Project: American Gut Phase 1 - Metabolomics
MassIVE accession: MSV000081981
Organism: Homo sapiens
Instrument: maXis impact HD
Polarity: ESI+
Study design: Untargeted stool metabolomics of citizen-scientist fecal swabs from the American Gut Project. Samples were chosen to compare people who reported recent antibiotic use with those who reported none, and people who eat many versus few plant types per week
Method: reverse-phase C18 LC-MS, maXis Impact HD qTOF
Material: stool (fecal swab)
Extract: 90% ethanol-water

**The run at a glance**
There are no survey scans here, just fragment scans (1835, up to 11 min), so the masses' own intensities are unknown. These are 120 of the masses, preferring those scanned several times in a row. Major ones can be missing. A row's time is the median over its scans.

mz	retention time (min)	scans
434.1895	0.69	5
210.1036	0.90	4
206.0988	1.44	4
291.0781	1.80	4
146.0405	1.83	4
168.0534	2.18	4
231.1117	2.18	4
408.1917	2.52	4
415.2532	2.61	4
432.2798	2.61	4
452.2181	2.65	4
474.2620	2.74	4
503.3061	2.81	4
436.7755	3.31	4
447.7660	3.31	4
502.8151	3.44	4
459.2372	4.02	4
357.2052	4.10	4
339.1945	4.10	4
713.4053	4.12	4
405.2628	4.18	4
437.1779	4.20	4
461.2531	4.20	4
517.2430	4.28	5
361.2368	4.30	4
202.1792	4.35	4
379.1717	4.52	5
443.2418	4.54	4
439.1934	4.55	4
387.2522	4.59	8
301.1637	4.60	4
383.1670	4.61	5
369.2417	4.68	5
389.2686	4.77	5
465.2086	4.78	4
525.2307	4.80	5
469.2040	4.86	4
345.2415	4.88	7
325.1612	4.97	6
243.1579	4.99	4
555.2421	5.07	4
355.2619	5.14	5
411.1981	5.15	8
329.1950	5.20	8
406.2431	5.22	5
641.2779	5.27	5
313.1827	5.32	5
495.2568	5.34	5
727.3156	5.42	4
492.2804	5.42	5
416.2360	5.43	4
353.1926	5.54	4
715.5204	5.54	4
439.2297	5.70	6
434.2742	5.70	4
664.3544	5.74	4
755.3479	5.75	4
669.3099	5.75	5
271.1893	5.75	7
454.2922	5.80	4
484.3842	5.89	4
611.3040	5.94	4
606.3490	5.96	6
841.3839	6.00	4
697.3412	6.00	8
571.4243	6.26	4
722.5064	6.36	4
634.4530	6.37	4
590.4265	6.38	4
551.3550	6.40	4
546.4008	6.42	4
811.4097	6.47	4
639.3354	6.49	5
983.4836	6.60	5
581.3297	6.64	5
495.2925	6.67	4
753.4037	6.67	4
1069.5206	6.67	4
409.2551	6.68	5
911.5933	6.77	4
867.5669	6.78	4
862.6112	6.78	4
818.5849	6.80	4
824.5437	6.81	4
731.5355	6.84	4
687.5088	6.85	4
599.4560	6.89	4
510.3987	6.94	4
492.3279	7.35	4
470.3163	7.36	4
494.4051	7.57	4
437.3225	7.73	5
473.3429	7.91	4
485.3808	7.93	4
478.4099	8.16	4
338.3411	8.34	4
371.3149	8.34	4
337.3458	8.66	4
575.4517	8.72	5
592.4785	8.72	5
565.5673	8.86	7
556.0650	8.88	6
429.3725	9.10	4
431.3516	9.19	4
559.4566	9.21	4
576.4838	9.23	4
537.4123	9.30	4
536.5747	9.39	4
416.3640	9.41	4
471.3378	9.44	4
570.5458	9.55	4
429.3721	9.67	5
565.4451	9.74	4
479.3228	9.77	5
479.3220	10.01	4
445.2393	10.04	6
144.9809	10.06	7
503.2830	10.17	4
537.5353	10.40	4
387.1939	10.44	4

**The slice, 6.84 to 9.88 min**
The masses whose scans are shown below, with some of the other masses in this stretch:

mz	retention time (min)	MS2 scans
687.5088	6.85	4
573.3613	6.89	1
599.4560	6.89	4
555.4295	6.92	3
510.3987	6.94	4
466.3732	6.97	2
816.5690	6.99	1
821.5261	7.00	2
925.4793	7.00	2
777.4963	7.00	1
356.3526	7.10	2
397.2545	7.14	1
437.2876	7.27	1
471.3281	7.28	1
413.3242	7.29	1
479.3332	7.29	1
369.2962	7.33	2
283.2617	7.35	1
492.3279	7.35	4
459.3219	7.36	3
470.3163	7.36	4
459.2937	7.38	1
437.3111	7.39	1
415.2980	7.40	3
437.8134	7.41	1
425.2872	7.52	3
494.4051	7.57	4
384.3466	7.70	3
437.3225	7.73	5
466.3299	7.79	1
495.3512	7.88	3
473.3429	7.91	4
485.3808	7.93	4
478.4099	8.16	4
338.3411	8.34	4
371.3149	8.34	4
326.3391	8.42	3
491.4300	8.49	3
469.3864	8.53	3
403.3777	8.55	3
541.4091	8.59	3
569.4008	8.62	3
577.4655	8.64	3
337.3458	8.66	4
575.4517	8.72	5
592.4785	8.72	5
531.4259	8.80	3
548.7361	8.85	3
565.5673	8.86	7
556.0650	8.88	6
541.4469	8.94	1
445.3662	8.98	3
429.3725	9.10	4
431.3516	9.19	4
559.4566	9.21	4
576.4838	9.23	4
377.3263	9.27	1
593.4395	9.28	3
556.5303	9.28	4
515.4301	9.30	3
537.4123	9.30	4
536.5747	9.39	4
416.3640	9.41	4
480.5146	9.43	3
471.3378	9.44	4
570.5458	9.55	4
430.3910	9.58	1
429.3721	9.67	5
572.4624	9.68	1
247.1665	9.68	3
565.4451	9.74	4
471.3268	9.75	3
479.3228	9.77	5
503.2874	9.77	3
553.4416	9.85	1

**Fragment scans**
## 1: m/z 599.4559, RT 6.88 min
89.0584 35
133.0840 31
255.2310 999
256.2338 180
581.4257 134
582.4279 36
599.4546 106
Tentative composition C31H65O10+. What was isolated is the M+2 isotope of that ion. (p = 0.64)

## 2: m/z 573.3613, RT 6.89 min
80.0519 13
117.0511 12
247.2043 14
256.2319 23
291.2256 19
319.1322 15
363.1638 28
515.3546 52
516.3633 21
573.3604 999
Composition C28H54NaO10+; not identified further. A better scan would help confirm this.

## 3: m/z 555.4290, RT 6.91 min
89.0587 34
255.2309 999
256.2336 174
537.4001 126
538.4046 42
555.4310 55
Tentative composition C29H61O9+. What was isolated is the M+2 isotope of that ion. (p = 0.57)

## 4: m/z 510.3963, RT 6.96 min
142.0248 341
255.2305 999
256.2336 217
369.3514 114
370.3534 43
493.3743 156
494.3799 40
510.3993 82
[M+NH4]+ of C26H52O8; a weak lead is CCCCCCCCCCCCCC(=O)OCCOCCOCCOCCOCCOCCO or something close to it. (p = 0.58). Likely class: Fatty Acyls.
Fragment ions: 510.3993 = precursor; 493.3743 = C26H53O8+ loss of NH3; 255.2305 = C16H31O2+; 142.0248 = C6H6O4+•

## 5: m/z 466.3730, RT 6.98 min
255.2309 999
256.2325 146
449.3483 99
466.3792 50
[M+NH4]+ of C24H48O7; a weak lead is CCCCCCCCCCCCCC(=O)OCCOCCOCCOCCOCCO or something close to it. (p = 0.67). Likely class: Fatty Acyls.
Fragment ions: 449.3483 = C24H49O7+ loss of NH3; 255.2309 = C16H31O2+

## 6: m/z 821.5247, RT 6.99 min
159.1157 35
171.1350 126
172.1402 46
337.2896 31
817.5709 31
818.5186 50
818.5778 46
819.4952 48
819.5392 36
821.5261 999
Tentative composition C40H78NaO15+. A better scan would help confirm this.

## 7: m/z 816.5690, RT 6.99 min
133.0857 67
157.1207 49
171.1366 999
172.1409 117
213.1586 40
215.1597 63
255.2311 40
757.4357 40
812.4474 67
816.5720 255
[M+NH4]+ of C40H78O15; a weak lead is CCCCCCCC(=O)OCCOCCOCCOCCOCCOCCOCCOCCOCCOCCOCCOCCOC(=O)CCCCCCC or something close to it. A better scan would help confirm this. (p = 0.52).
Chance of each structure for C40H78O15 [M+NH4]+: CCCCCCCC(=O)OCCOCCOCCOCCOCCOCCOCCOCCOCCOCCOCCOCCOC(=O)CCCCCCC 0.39; CCCCCCCCCC(=O)OCCOCCOCCOCCOCCOCCOCCOCCOCCOCCOCCOCCOC(=O)CCCCC 0.10; CCCCC(CC)C(=O)OCCOCCOCCOCCOCCOCCOCCOCCOCCOCCOCCOCCOC(=O)C(CC)CCCC 0.10; CCCCCCCC(=O)OCCOCCOCCOCCOCCOCCOCCOCCOCCOCCOCCOCCOC(=O)C(CC)CCCC 0.08; something else 0.33
Fragment ions: 816.5720 = precursor; 255.2311 = C16H31O2+; 171.1366 = C10H19O2+; 133.0857 = C6H13O3+

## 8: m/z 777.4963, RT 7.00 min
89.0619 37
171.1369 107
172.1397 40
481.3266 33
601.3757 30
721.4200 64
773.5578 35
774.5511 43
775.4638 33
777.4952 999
Tentative composition C38H74NaO14+. A better scan would help confirm this.

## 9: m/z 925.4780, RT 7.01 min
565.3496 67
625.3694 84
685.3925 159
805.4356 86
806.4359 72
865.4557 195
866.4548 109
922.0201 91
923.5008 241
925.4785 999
Tentative composition C45H74NaO18+. A better scan would help confirm this. (p = 0.68).
Fragment ions: 925.4785 = precursor; 806.4359 = C41H67NaO14+•; 625.3694 = C35H54NaO8+; 565.3496 = C33H50NaO6+

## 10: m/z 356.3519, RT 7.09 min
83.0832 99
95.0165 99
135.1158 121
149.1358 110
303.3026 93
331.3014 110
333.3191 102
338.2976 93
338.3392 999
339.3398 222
C22H46NO2+; most likely C22H45NO2 as [M+H]+. No structure assigned. (p = 0.84).
Fragment ions: 338.3392 = C22H44NO+ loss of H2O; 303.3026 = C22H39+ loss of 2 H2O + NH3; 135.1158 = C10H15+

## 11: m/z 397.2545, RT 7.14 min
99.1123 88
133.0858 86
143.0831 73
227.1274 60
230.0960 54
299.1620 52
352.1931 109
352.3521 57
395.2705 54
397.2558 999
Tentative composition C20H38NaO6+. This ion alone may not settle the call.

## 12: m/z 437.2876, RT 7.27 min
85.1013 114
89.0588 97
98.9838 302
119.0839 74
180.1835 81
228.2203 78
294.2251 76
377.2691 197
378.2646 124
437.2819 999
By mass alone: 89.0588 C4H9O2+, 85.1013 C6H13+. Often a marker: 89.0588 (polyethylene glycol unit); isomers are possible. No confident formula. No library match.

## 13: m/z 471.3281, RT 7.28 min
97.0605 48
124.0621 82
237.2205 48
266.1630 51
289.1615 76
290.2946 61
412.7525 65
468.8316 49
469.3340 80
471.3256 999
Tentative composition C24H48NaO7+. This ion alone may not settle the call.

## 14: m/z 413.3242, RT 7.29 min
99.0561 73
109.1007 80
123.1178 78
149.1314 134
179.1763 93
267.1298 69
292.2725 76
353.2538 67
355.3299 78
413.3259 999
Tentative composition C24H45O5+. A better scan would help confirm this.

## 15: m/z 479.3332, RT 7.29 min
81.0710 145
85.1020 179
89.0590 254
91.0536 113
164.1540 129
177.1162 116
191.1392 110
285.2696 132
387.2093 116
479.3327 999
Tentative composition C28H47O6+. A better scan would help confirm this.

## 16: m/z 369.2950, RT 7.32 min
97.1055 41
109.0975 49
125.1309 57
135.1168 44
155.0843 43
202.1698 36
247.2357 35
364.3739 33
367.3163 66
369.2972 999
Tentative composition C20H42NaO4+. This ion alone may not settle the call.

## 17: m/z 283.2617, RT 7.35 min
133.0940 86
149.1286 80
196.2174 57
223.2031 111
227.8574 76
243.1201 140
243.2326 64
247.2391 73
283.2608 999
Composition C18H35O2+; not identified further. A better scan would help confirm this.

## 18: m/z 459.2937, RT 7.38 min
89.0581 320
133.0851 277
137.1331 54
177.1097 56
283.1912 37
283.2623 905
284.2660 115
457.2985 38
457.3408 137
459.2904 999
Mass differences fit C6H8O6 to 283.2623. By mass alone: 137.1331 C10H17+. No confident formula. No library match.

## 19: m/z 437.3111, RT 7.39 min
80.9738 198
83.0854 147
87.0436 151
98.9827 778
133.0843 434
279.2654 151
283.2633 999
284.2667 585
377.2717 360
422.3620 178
Tentative composition C22H45O8+. A better scan would help confirm this. Some main peaks are unassigned, so the spectrum may be mixed.

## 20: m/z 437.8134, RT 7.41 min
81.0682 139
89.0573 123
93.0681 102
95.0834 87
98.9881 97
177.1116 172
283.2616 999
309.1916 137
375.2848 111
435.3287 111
No confident formula. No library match.

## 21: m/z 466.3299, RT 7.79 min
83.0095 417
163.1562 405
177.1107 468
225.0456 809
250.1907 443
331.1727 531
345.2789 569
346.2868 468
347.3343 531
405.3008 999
Tentative composition C23H49NO6P+.

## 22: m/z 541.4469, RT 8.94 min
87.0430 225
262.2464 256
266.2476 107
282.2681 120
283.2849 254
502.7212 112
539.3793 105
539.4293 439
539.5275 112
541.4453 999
By mass alone: 87.0430 C4H7O2+. No confident formula. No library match.

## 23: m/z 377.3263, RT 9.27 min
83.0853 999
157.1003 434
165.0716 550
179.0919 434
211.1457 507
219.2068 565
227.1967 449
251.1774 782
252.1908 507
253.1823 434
By mass alone: 157.1003 C12H13+, 83.0853 C6H11+. No confident formula. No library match.

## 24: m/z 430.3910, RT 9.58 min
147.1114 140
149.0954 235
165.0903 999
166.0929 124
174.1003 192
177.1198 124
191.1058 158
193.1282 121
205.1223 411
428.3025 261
Formula candidates: C25H52NO4+ 0.36. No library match.

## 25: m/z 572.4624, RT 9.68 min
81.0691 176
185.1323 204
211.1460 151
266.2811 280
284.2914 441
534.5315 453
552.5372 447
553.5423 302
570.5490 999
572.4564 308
By mass alone: 81.0691 C6H9+. No confident formula. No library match.

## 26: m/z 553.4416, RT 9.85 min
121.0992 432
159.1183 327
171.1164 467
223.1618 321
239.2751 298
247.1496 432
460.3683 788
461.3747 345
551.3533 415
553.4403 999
Tentative composition C40H57O+.

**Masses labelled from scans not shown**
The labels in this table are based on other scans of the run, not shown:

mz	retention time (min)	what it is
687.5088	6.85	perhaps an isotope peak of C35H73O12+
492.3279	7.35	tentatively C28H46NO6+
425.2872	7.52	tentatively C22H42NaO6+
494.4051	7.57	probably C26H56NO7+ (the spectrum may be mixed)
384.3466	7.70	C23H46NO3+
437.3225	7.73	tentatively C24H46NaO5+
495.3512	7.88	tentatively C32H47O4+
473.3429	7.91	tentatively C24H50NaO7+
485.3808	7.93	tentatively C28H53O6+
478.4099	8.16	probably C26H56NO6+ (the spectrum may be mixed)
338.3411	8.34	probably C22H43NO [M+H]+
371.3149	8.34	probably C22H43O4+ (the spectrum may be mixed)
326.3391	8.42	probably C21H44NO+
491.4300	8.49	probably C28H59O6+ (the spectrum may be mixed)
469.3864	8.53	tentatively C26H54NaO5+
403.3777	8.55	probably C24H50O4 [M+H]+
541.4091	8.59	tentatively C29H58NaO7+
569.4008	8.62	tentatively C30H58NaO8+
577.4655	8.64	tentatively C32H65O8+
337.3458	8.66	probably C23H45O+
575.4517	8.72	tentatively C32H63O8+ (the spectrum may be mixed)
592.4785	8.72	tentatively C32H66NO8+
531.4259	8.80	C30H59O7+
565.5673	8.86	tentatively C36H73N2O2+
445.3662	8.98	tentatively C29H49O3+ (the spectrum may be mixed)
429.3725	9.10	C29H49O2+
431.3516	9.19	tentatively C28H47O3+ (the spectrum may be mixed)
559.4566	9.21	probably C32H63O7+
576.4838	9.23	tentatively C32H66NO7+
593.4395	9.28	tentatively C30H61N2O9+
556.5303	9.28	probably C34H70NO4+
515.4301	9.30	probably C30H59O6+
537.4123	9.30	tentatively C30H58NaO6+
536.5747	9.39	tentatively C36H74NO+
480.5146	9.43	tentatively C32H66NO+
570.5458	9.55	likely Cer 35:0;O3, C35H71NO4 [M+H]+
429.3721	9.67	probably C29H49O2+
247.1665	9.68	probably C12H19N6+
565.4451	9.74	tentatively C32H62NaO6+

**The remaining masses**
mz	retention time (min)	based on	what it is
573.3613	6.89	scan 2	probably C28H54NaO10+
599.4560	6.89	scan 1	perhaps an isotope peak of C31H65O10+
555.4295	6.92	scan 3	perhaps an isotope peak of C29H61O9+
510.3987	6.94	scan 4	tentatively CCCCCCCCCCCCCC(=O)OCCOCCOCCOCCOCCOCCO or an isomer, C26H52O8 [M+NH4]+, usually a lab contaminant
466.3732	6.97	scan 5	tentatively CCCCCCCCCCCCCC(=O)OCCOCCOCCOCCOCCO or an isomer, C24H48O7 [M+NH4]+, usually a lab contaminant
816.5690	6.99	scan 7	tentatively CCCCCCCC(=O)OCCOCCOCCOCCOCCOCCOCCOCCOCCOCCOCCOCCOC(=O)CCCCCCC or an isomer, C40H78O15 [M+NH4]+, usually a lab contaminant
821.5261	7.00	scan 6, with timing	probably [M+Na]+ of the molecule that gives 816.5690 (C40H78O15), usually a lab contaminant
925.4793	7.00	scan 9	tentatively C45H74NaO18+
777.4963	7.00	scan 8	tentatively C38H74NaO14+
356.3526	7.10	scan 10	probably C22H45NO2 [M+H]+
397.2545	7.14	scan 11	tentatively C20H38NaO6+
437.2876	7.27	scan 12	no label
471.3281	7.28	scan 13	tentatively C24H48NaO7+
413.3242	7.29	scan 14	tentatively C24H45O5+
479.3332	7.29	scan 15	tentatively C28H47O6+
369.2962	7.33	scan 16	tentatively C20H42NaO4+
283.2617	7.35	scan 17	probably C18H35O2+
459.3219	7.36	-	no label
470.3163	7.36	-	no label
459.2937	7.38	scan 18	no label
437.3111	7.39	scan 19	tentatively C22H45O8+ (the spectrum may be mixed)
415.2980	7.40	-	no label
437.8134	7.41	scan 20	no label
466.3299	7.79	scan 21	tentatively C23H49NO6P+
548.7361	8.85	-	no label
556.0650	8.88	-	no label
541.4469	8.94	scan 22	no label
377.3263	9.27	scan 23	no label
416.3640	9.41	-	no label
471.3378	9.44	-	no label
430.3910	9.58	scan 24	no label
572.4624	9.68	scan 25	no label
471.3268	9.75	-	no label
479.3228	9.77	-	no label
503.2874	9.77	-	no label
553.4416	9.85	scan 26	tentatively C40H57O+

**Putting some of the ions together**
- At 6.99 min, 2 masses probably come from one molecule, tentatively CCCCCCCC(=O)OCCOCCOCCOCCOCCOCCOCCOCCOCCOCCOCCOCCOC(=O)CCCCCCC or an isomer (C40H78O15), usually a lab contaminant: 816.5690 [M+NH4]+ and 821.5261 [M+Na]+.